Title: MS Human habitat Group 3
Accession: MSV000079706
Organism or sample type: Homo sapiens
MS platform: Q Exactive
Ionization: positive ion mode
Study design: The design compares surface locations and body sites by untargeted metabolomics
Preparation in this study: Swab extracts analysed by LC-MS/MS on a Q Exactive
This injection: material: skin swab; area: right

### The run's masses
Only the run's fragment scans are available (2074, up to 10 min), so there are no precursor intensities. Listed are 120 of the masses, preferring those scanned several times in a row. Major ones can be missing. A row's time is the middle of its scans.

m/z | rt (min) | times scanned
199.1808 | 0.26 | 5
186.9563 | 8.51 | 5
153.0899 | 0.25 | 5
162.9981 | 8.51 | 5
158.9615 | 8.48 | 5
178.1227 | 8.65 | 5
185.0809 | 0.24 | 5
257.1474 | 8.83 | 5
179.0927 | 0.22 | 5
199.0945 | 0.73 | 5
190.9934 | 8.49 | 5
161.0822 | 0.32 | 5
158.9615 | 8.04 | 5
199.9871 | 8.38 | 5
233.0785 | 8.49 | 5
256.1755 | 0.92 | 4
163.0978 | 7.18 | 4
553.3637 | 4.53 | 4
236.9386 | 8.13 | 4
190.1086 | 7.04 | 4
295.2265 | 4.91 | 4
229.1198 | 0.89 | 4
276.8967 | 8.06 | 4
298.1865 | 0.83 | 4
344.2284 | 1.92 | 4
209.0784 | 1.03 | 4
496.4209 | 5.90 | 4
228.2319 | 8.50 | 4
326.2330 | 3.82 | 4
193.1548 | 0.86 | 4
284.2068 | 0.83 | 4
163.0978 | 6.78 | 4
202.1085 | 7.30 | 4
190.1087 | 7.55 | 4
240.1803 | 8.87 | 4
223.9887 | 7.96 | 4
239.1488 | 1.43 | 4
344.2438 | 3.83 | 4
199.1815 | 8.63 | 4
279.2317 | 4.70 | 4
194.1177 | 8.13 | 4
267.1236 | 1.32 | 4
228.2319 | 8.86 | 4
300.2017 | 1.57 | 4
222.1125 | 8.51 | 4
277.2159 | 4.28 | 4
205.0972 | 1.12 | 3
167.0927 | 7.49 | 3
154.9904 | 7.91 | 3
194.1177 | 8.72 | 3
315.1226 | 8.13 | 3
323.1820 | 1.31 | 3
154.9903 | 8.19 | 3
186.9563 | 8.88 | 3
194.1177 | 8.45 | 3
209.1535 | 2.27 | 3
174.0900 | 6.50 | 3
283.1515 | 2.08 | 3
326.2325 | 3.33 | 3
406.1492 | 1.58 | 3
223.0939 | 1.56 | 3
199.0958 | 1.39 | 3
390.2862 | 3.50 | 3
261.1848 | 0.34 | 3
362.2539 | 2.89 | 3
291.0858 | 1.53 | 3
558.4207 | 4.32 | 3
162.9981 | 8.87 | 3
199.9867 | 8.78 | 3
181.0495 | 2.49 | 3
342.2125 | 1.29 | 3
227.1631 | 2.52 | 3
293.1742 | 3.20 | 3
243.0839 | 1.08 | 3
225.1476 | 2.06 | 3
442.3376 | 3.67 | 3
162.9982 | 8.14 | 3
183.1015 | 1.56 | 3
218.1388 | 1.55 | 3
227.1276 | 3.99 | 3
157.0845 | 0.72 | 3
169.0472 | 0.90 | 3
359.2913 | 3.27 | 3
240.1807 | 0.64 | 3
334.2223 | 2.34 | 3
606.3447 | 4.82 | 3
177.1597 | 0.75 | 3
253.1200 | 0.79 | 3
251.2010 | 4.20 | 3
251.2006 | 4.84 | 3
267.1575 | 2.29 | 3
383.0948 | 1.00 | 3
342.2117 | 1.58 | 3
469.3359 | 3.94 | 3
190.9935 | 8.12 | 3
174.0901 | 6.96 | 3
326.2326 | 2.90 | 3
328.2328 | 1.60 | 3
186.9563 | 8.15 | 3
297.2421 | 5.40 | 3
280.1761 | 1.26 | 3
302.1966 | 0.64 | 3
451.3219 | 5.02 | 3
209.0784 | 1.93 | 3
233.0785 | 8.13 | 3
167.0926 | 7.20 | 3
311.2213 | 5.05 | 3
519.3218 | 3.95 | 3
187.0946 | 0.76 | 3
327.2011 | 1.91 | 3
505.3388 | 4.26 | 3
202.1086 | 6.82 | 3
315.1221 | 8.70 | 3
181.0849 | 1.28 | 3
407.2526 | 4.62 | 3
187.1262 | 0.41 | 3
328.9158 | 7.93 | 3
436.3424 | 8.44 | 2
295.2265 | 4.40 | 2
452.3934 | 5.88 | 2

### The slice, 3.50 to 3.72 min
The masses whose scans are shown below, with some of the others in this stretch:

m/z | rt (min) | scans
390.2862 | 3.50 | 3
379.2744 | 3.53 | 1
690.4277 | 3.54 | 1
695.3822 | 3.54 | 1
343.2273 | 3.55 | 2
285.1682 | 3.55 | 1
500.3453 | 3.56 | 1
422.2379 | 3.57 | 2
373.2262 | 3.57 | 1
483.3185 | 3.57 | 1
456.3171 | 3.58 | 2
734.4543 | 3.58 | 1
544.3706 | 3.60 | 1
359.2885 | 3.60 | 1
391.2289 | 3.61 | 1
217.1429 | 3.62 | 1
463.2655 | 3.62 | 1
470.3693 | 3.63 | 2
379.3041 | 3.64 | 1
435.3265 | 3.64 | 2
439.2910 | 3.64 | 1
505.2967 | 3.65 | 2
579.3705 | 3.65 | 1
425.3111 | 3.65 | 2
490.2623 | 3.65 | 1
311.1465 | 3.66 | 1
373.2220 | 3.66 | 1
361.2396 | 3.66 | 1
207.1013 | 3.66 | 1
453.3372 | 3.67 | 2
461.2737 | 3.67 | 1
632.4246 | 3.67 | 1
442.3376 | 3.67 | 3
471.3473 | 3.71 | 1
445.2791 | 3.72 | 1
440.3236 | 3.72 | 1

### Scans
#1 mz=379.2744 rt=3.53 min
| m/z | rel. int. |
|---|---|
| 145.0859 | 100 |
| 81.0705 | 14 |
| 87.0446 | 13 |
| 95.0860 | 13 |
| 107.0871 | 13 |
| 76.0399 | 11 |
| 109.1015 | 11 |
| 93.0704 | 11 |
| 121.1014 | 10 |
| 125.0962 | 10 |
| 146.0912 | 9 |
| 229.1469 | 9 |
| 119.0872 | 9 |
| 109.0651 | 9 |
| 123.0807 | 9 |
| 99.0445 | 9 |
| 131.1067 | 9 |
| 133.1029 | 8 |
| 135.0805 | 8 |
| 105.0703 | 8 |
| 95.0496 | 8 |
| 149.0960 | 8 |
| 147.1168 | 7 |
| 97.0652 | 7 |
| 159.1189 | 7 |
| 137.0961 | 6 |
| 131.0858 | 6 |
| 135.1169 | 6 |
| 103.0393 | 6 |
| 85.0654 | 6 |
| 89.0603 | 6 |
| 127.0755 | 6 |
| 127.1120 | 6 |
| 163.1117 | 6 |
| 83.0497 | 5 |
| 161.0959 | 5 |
By mass alone: 147.1168 C11H15+, 135.1169 C10H15+, 131.0858 C10H11+, 127.1120 C8H15O+, 123.0807 C8H11O+, 121.1014 C9H13+, 109.1015 C8H13+, 109.0651 C7H9O+, 105.0703 C8H9+, 103.0393 C4H7O3+, 99.0445 C5H7O2+, 97.0652 C6H9O+, 95.0860 C7H11+, 95.0496 C6H7O+, 93.0704 C7H9+, 89.0603 C4H9O2+, 87.0446 C4H7O2+, 85.0654 C5H9O+, 83.0497 C5H7O+, 81.0705 C6H9+, 76.0399 C2H6NO2+. Formula: undetermined. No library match.

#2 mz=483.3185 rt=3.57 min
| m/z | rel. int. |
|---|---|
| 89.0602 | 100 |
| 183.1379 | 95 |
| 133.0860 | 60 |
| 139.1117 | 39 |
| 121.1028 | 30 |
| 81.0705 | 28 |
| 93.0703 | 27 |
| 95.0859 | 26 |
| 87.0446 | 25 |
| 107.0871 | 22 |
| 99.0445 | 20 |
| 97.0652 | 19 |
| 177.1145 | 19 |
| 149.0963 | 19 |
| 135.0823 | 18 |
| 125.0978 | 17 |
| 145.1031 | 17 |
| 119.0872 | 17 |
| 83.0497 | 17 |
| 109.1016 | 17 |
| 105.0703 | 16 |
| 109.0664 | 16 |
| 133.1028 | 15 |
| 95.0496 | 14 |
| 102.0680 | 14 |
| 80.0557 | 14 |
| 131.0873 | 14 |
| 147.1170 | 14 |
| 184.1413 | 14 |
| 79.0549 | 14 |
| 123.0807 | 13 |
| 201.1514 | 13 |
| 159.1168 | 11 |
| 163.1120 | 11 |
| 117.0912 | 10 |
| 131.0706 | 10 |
By mass alone: 159.1168 C12H15+, 147.1170 C11H15+, 131.0706 C6H11O3+, 123.0807 C8H11O+, 117.0912 C6H13O2+, 109.1016 C8H13+, 105.0703 C8H9+, 99.0445 C5H7O2+, 97.0652 C6H9O+, 95.0859 C7H11+, 95.0496 C6H7O+, 93.0703 C7H9+, 89.0602 C4H9O2+, 87.0446 C4H7O2+, 83.0497 C5H7O+, 81.0705 C6H9+, 79.0549 C6H7+. Commonly read as 89.0602 (polyethylene glycol unit), though other structures fit. Formula: undetermined. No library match.

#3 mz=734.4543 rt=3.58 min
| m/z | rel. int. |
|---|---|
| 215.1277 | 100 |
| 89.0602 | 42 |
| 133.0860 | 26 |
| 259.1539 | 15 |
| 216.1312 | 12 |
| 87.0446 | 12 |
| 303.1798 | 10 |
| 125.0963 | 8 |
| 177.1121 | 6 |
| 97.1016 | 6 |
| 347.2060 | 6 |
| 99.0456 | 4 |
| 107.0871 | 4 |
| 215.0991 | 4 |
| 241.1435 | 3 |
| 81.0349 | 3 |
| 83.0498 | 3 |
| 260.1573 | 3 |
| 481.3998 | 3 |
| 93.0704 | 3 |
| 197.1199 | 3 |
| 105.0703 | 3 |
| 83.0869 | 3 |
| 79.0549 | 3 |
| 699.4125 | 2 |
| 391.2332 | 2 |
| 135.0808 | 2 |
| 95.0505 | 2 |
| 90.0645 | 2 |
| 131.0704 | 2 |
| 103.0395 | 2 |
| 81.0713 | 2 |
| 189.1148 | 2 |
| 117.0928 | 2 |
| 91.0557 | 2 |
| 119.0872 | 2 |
Ion C33H68NO16+, likely [M+NH4]+ of C33H64O16; structure open.
Peaks: m/z 87.0446 C4H7O2+; m/z 89.0602 C4H9O2+; m/z 97.1016 C7H13+; m/z 125.0963 C8H13O+; m/z 177.1121 C8H17O4+; m/z 215.1277 C11H19O4+; m/z 259.1539 C13H23O5+; m/z 303.1798 C15H27O6+; m/z 347.2060 C17H31O7+

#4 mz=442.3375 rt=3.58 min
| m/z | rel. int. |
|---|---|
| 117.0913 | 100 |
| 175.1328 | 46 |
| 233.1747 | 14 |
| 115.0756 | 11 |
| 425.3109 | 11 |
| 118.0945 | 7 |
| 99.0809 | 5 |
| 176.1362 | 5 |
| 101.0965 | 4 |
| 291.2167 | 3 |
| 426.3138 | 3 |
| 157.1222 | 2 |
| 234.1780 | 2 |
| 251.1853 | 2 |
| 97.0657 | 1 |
[M+NH4]+ of C21H44O8, probably PPG (7), CC(O)COC(C)COC(C)COC(C)COC(C)COC(C)COC(C)CO. Class: Organooxygen compounds.
Peaks: m/z 99.0809 C6H11O+; m/z 115.0756 C6H11O2+; m/z 117.0913 C6H13O2+; m/z 175.1328 C9H19O3+; m/z 233.1747 C12H25O4+; m/z 425.3109 C21H45O8+ loss of NH3
Chance of each structure for C21H44O8 [M+NH4]+: PPG (7), CC(O)COC(C)COC(C)COC(C)COC(C)COC(C)COC(C)CO: 0.76; CC(O)COCC(C)OCC(C)OCC(C)OCC(C)OCC(C)OCC(C)O: 0.04; something else: 0.20

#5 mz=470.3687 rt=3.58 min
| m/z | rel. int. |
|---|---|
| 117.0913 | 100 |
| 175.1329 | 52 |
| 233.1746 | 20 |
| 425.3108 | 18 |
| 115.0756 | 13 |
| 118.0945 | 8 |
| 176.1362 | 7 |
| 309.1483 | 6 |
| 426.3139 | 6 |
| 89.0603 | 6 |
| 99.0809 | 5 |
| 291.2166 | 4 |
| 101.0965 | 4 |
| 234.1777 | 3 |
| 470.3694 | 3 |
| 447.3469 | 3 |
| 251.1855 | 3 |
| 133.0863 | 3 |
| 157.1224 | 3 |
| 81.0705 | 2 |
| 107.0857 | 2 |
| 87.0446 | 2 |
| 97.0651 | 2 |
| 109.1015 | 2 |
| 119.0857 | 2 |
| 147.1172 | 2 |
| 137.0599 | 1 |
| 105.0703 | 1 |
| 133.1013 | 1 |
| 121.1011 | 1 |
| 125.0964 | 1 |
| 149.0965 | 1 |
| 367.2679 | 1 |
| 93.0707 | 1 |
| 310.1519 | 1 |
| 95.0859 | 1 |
Ion C23H52NO8+, likely [M+NH4]+ of C23H48O8; structure open.
Peaks: m/z 89.0603 C4H9O2+; m/z 99.0809 C6H11O+; m/z 115.0756 C6H11O2+; m/z 117.0913 C6H13O2+; m/z 175.1329 C9H19O3+; m/z 233.1746 C12H25O4+; m/z 425.3108 C21H45O8+ loss of C2H7N; m/z 470.3694 C23H52NO8+ (precursor)
Chance of each structure for C23H48O8 [M+NH4]+: CCOCC(C)OCC(C)OCC(C)OCC(C)OCC(C)OCC(C)OCC(C)O: 0.37; CCOC(C)COC(C)COC(C)COC(C)COC(C)COC(C)COC(C)CO: 0.09; something else: 0.54

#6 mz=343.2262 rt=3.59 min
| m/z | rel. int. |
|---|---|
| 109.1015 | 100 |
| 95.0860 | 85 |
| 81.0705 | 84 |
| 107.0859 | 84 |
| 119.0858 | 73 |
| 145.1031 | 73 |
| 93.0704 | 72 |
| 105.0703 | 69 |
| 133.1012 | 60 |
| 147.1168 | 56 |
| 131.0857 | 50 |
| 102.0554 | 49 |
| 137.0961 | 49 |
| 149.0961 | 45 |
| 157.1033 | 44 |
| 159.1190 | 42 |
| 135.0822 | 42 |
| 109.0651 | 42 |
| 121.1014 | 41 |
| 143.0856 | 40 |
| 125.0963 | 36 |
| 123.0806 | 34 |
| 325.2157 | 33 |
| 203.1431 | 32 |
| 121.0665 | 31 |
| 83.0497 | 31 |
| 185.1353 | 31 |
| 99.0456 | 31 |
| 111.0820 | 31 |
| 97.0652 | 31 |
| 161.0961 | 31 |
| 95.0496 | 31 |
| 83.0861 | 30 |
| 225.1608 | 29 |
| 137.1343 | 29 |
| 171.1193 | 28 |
Mass differences fit H2O to 325.2157. By mass alone: 147.1168 C11H15+, 143.0856 C11H11+, 131.0857 C10H11+, 121.1014 C9H13+, 119.0858 C9H11+, 109.1015 C8H13+, 109.0651 C7H9O+, 107.0859 C8H11+, 105.0703 C8H9+, 102.0554 C4H8NO2+, 97.0652 C6H9O+, 95.0860 C7H11+, 95.0496 C6H7O+, 93.0704 C7H9+, 83.0861 C6H11+, 83.0497 C5H7O+, 81.0705 C6H9+. Formula: undetermined. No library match.

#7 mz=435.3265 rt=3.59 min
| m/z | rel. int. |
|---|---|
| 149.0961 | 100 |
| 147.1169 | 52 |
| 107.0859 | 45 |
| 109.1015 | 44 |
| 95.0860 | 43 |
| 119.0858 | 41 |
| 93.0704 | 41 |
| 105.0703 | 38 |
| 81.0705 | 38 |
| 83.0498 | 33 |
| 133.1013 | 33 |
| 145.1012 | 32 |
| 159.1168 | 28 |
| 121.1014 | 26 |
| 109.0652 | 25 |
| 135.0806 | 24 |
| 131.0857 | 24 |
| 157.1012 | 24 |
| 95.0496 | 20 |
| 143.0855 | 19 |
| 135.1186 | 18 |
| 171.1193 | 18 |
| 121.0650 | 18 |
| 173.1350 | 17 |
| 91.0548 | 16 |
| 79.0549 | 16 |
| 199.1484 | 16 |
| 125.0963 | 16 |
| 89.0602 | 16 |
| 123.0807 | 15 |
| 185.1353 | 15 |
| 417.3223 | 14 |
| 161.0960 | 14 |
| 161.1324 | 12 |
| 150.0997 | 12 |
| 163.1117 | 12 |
The ion is C30H43O2+. Class: Prenol lipids.
Peaks: m/z 79.0549 C6H7+; m/z 81.0705 C6H9+; m/z 83.0498 C5H7O+; m/z 91.0548 C7H7+; m/z 93.0704 C7H9+; m/z 95.0496 C6H7O+; m/z 95.0860 C7H11+; m/z 105.0703 C8H9+; m/z 107.0859 C8H11+; m/z 109.0652 C7H9O+; m/z 109.1015 C8H13+; m/z 119.0858 C9H11+; m/z 121.0650 C8H9O+; m/z 121.1014 C9H13+; m/z 123.0807 C8H11O+; m/z 125.0963 C8H13O+; m/z 131.0857 C10H11+; m/z 135.0806 C9H11O+; m/z 143.0855 C11H11+; m/z 145.1012 C11H13+; m/z 147.1169 C11H15+; m/z 149.0961 C10H13O+; m/z 157.1012 C12H13+; m/z 159.1168 C12H15+; m/z 161.0960 C11H13O+; m/z 161.1324 C12H17+; m/z 163.1117 C11H15O+; m/z 199.1484 C15H19+

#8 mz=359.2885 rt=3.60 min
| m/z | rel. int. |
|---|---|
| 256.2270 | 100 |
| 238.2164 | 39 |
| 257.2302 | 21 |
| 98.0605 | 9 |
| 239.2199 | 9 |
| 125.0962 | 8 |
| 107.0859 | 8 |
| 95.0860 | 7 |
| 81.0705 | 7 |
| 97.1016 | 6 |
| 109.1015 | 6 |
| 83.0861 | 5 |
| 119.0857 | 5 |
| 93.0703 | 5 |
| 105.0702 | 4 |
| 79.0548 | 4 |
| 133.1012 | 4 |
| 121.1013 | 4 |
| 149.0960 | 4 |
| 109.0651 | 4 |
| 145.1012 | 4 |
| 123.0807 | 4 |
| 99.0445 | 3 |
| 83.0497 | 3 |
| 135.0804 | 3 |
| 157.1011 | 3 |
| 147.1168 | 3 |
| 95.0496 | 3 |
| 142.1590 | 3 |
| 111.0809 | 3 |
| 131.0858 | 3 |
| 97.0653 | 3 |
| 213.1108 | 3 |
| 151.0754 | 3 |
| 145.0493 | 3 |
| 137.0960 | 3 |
By mass alone: 109.1015 C8H13+, 107.0859 C8H11+, 98.0605 C5H8NO+, 97.1016 C7H13+, 95.0860 C7H11+, 83.0861 C6H11+, 81.0705 C6H9+. Formula candidates: C19H39N2O4+, score 0.13. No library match.

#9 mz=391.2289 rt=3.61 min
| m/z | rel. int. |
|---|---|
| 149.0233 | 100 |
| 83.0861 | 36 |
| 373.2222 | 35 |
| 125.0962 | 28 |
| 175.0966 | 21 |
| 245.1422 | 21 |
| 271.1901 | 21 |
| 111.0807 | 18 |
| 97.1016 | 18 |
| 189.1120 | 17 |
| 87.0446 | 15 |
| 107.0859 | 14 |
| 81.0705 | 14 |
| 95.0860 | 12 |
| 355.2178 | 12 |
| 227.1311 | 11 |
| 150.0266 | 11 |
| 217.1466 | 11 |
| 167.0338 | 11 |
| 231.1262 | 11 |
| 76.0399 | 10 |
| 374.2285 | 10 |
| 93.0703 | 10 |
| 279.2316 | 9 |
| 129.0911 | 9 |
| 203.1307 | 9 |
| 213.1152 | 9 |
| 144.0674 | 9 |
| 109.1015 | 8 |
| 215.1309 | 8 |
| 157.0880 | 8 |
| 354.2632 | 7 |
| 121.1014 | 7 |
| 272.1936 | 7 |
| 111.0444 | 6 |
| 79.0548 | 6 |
By mass alone: 121.1014 C9H13+, 111.0807 C7H11O+, 111.0444 C6H7O2+, 109.1015 C8H13+, 107.0859 C8H11+, 97.1016 C7H13+, 95.0860 C7H11+, 93.0703 C7H9+, 87.0446 C4H7O2+, 83.0861 C6H11+, 81.0705 C6H9+, 79.0548 C6H7+, 76.0399 C2H6NO2+. Formula: undetermined. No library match.

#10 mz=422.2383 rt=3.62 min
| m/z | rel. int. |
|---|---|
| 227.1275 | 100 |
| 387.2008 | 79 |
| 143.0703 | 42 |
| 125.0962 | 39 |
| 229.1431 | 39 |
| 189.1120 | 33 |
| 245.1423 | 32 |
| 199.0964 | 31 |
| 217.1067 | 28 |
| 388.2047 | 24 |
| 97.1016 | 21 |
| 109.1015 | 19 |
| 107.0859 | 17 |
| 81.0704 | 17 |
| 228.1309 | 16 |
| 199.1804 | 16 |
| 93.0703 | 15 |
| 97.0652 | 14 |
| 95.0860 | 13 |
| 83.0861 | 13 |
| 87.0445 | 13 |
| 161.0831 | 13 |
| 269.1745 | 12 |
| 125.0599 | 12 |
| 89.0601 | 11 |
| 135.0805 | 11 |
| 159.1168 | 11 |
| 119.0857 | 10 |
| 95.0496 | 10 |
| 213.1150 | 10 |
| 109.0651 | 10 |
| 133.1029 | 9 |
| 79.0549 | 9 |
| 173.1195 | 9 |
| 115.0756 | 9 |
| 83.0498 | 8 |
Ion formula probably C19H36NO9+.
Peaks: m/z 79.0549 C6H7+; m/z 81.0704 C6H9+; m/z 83.0498 C5H7O+; m/z 83.0861 C6H11+; m/z 87.0445 C4H7O2+; m/z 89.0601 C4H9O2+; m/z 93.0703 C7H9+; m/z 95.0496 C6H7O+; m/z 95.0860 C7H11+; m/z 97.0652 C6H9O+; m/z 97.1016 C7H13+; m/z 107.0859 C8H11+; m/z 109.0651 C7H9O+; m/z 109.1015 C8H13+; m/z 115.0756 C6H11O2+; m/z 119.0857 C9H11+; m/z 125.0599 C7H9O2+; m/z 125.0962 C8H13O+; m/z 135.0805 C9H11O+; m/z 143.0703 C7H11O3+; m/z 159.1168 C12H15+; m/z 161.0831 C10H11NO+•; m/z 189.1120 C9H17O4+; m/z 199.0964 C10H15O4+; m/z 217.1067 C10H17O5+; m/z 227.1275 C12H19O4+ loss of C7H17NO5; m/z 229.1431 C12H21O4+ loss of C7H15NO5; m/z 269.1745 C15H25O4+ loss of C4H11NO5; m/z 387.2008 C19H31O8+ loss of H2O + NH3

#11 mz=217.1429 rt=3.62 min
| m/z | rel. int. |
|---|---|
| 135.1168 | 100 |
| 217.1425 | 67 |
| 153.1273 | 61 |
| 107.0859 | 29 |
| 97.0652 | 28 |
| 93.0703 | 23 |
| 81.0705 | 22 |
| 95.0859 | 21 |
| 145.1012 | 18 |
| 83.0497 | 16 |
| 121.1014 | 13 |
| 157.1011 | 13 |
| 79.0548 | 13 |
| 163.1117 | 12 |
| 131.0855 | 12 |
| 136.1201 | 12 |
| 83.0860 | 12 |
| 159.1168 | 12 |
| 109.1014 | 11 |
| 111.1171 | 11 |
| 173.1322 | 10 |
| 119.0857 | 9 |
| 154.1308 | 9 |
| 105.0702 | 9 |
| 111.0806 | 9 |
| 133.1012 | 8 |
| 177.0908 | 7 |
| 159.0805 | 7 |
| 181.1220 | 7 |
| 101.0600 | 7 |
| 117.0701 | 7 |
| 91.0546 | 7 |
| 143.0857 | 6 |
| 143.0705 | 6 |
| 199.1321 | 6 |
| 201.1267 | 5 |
[M+H]+ of C11H20O4, probably Undecanedioic acid, O=C(O)CCCCCCCCCC(=O)O. Class: Fatty Acyls.
Peaks: m/z 79.0548 C6H7+; m/z 81.0705 C6H9+ loss of C5H12O4; m/z 83.0497 C5H7O+ loss of C6H14O3; m/z 83.0860 C6H11+ loss of C5H10O4; m/z 91.0546 C7H7+; m/z 93.0703 C7H9+; m/z 95.0859 C7H11+ loss of C4H10O4; m/z 97.0652 C6H9O+ loss of C5H12O3; m/z 101.0600 C5H9O2+ (piece *CCCCC(=O)O); m/z 105.0702 C8H9+; m/z 107.0859 C8H11+; m/z 109.1014 C8H13+ loss of C3H8O4; m/z 111.0806 C7H11O+ loss of C4H10O3; m/z 111.1171 C8H15+ loss of C3H6O4; m/z 117.0701 C9H9+; m/z 119.0857 C9H11+; m/z 121.1014 C9H13+; m/z 131.0855 C10H11+; m/z 135.1168 C10H15+; m/z 143.0705 C7H11O3+ loss of C4H10O; m/z 145.1012 C11H13+; m/z 153.1273 C10H17O+ loss of CH2O2 + H2O; m/z 163.1117 C11H15O+ loss of 3 H2O; m/z 181.1220 C11H17O2+ loss of 2 H2O; m/z 217.1425 C11H21O4+ (precursor)
Chance of each structure for C11H20O4 [M+H]+: Undecanedioic acid, O=C(O)CCCCCCCCCC(=O)O: 0.75; something else: 0.25

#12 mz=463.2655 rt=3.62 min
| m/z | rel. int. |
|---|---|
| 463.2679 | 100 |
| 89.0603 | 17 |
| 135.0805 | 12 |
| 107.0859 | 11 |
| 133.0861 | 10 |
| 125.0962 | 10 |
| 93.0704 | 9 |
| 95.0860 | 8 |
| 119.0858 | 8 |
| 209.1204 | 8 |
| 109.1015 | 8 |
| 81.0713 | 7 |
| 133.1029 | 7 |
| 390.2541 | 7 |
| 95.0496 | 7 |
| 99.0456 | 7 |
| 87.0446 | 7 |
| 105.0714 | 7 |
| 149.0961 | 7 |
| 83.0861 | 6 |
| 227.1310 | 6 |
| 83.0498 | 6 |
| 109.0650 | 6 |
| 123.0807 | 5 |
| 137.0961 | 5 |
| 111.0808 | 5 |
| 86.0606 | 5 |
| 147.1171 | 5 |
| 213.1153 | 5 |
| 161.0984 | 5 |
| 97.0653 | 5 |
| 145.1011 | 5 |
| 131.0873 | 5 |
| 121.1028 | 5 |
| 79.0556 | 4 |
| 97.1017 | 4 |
Elutes with scan 4, and together they fit one molecule, C21H44O8, as [M+NH4]+ there and [M+K]+ here. Going by this scan only: By mass alone: 147.1171 C11H15+, 145.1011 C11H13+, 123.0807 C8H11O+, 119.0858 C9H11+, 111.0808 C7H11O+, 109.1015 C8H13+, 109.0650 C7H9O+, 107.0859 C8H11+, 97.1017 C7H13+, 97.0653 C6H9O+, 95.0860 C7H11+, 95.0496 C6H7O+, 93.0704 C7H9+, 89.0603 C4H9O2+, 87.0446 C4H7O2+, 86.0606 C4H8NO+, 83.0861 C6H11+, 83.0498 C5H7O+. Commonly read as 89.0603 (polyethylene glycol unit), though other structures fit. Formula: undetermined. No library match.

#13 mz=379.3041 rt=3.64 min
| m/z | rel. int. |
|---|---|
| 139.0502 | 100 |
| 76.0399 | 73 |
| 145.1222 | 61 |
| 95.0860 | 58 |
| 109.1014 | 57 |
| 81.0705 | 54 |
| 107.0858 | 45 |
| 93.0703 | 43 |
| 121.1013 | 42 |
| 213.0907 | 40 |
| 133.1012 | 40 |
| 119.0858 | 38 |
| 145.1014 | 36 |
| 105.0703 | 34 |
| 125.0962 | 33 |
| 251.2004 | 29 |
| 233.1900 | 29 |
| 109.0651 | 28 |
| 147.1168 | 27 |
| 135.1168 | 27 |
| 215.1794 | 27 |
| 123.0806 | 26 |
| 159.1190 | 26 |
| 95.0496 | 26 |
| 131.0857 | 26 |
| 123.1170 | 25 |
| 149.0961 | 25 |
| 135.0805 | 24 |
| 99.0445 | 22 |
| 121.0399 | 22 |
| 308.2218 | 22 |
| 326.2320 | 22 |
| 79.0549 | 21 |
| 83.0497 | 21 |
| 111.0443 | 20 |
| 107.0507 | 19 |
By mass alone: 147.1168 C11H15+, 145.1014 C11H13+, 139.0502 C6H7N2O2+, 135.1168 C10H15+, 131.0857 C10H11+, 123.1170 C9H15+, 123.0806 C8H11O+, 121.1013 C9H13+, 119.0858 C9H11+, 111.0443 C6H7O2+, 109.1014 C8H13+, 109.0651 C7H9O+, 107.0858 C8H11+, 105.0703 C8H9+, 99.0445 C5H7O2+, 95.0860 C7H11+, 95.0496 C6H7O+, 93.0703 C7H9+, 83.0497 C5H7O+, 81.0705 C6H9+, 79.0549 C6H7+, 76.0399 C2H6NO2+. Formula: undetermined. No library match.

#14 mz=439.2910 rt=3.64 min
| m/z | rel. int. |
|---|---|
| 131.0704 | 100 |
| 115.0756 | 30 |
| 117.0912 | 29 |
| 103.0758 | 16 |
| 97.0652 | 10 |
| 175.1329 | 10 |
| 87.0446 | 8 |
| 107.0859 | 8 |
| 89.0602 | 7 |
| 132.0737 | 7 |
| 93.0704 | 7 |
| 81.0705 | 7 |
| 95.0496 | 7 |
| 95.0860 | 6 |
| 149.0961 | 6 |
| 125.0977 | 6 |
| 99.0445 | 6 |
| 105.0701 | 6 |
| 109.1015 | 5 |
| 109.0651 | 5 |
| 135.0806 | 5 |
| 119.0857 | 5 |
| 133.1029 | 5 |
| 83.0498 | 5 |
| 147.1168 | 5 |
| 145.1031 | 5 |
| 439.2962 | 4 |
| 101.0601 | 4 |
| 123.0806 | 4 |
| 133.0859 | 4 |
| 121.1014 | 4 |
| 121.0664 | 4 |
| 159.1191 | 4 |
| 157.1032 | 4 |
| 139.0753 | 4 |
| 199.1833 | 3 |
Ion C21H43O9+, likely [M+H]+ of C21H42O9; structure open. Class: Organooxygen compounds.
Peaks: m/z 81.0705 C6H9+; m/z 83.0498 C5H7O+; m/z 87.0446 C4H7O2+; m/z 89.0602 C4H9O2+; m/z 93.0704 C7H9+; m/z 95.0496 C6H7O+; m/z 95.0860 C7H11+; m/z 97.0652 C6H9O+; m/z 99.0445 C5H7O2+; m/z 101.0601 C5H9O2+; m/z 103.0758 C5H11O2+; m/z 105.0701 C8H9+; m/z 107.0859 C8H11+; m/z 109.0651 C7H9O+; m/z 109.1015 C8H13+; m/z 115.0756 C6H11O2+; m/z 117.0912 C6H13O2+; m/z 119.0857 C9H11+; m/z 121.1014 C9H13+; m/z 123.0806 C8H11O+; m/z 131.0704 C6H11O3+; m/z 135.0806 C9H11O+; m/z 147.1168 C11H15+; m/z 149.0961 C10H13O+; m/z 175.1329 C9H19O3+; m/z 439.2962 C21H43O9+ (precursor)
Chance of each structure for C21H42O9 [M+H]+: CC(O)COC(C)COC(C)COC(C)COC(C)COC(C)COC(C)C(=O)O (in silico): 0.15; CC(O)COC(C)COC(C)COC(C)COC(C)COC(C)COCCC(=O)O: 0.09; something else: 0.76

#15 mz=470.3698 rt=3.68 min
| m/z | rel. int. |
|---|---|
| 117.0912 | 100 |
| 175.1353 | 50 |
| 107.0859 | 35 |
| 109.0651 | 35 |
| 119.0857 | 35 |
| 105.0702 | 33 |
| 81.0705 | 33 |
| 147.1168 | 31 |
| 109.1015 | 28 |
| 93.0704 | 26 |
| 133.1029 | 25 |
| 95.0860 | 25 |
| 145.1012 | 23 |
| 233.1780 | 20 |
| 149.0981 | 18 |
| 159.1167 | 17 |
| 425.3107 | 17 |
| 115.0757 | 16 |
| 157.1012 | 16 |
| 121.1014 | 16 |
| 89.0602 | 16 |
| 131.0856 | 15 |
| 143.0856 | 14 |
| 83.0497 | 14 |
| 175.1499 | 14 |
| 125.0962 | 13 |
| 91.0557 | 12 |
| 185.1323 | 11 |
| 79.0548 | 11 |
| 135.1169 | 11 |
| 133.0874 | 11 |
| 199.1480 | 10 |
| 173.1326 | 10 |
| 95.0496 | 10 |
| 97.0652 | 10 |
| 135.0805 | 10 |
Ion formula probably C23H52NO8+. A better scan would help confirm this.
Peaks: m/z 79.0548 C6H7+; m/z 81.0705 C6H9+; m/z 83.0497 C5H7O+; m/z 89.0602 C4H9O2+; m/z 93.0704 C7H9+; m/z 95.0496 C6H7O+; m/z 95.0860 C7H11+; m/z 97.0652 C6H9O+; m/z 105.0702 C8H9+; m/z 107.0859 C8H11+; m/z 109.0651 C7H9O+; m/z 109.1015 C8H13+; m/z 115.0757 C6H11O2+; m/z 117.0912 C6H13O2+; m/z 119.0857 C9H11+; m/z 121.1014 C9H13+; m/z 125.0962 C8H13O+; m/z 131.0856 C10H11+; m/z 135.0805 C9H11O+; m/z 135.1169 C10H15+; m/z 143.0856 C11H11+; m/z 145.1012 C11H13+; m/z 147.1168 C11H15+; m/z 157.1012 C12H13+; m/z 159.1167 C12H15+; m/z 173.1326 C13H17+; m/z 175.1353 C12H17N+•; m/z 185.1323 C14H17+; m/z 199.1480 C15H19+; m/z 233.1780 C15H23NO+•; m/z 425.3107 C21H45O8+ loss of C2H7N

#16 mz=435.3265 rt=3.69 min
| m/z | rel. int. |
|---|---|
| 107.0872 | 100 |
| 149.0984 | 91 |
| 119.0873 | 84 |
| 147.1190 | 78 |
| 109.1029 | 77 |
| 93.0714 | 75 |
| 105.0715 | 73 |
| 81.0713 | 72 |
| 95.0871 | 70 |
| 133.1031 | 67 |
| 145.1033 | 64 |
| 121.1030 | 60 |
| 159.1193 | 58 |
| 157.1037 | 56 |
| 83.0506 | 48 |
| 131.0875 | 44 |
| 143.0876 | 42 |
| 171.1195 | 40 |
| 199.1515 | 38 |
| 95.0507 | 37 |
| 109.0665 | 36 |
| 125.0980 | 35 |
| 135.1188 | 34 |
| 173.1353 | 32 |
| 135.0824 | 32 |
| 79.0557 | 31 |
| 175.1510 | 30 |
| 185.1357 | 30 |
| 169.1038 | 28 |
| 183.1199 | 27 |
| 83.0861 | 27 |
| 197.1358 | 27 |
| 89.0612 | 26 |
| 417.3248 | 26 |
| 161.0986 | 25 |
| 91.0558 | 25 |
The ion is C30H43O2+. A better scan would help confirm this. Much of the strong signal is not assigned to this ion.

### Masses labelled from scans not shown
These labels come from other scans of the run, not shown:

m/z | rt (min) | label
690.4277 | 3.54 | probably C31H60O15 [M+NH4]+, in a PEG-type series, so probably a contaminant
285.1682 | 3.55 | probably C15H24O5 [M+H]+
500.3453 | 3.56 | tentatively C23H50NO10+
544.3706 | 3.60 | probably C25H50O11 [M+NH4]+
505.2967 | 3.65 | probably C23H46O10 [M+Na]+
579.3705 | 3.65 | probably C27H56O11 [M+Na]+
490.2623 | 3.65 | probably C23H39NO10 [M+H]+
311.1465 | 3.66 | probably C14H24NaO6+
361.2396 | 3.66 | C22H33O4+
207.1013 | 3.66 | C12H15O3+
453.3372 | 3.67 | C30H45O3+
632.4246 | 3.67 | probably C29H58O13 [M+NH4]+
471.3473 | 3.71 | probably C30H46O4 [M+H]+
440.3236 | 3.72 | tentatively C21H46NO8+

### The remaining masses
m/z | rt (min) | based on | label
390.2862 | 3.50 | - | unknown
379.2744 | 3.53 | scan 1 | unknown
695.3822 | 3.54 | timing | probably [M+Na]+ of the molecule that gives 690.4277 (C31H60O15), in a PEG-type series, so probably a contaminant
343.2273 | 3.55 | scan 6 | unknown
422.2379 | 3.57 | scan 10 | tentatively C19H36NO9+
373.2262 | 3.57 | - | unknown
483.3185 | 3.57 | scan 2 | unknown
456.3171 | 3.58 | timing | probably [M+NH4]+ of the molecule that gives 439.2910 (C21H42O9)
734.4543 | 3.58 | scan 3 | probably C33H64O16 [M+NH4]+, in a PEG-type series, so probably a contaminant
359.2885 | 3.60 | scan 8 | unknown
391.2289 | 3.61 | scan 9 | unknown
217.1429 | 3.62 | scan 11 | likely Undecanedioic acid, C11H20O4 [M+H]+
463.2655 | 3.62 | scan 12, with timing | probably [M+K]+ of the molecule that gives 442.3376 (likely PPG (7)), usually a lab contaminant
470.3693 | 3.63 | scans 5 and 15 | probably C23H48O8 [M+NH4]+
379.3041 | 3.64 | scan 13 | unknown
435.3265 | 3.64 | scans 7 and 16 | C30H43O2+
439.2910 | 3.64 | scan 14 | probably C21H42O9 [M+H]+
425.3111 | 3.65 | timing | probably [M+H]+ of the molecule that gives 442.3376 (likely PPG (7)), usually a lab contaminant
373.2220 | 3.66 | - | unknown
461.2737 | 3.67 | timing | probably [M+Na]+ of the molecule that gives 439.2910 (C21H42O9)
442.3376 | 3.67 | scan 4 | likely PPG (7), C21H44O8 [M+NH4]+, usually a lab contaminant
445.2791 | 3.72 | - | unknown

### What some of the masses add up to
- At 3.54 min, 2 masses probably come from one molecule, C31H60O15, in a PEG-type series, so probably a contaminant: 690.4277 [M+NH4]+ and 695.3822 [M+Na]+.
- At 3.64 min, 3 masses probably come from one molecule, C21H42O9: 439.2910 [M+H]+, 461.2737 [M+Na]+ and 456.3171 [M+NH4]+.
- At 3.67 min, 3 masses probably come from one molecule, likely PPG (7) (C21H44O8), usually a lab contaminant: 442.3376 [M+NH4]+, 425.3111 [M+H]+ and 463.2655 [M+K]+.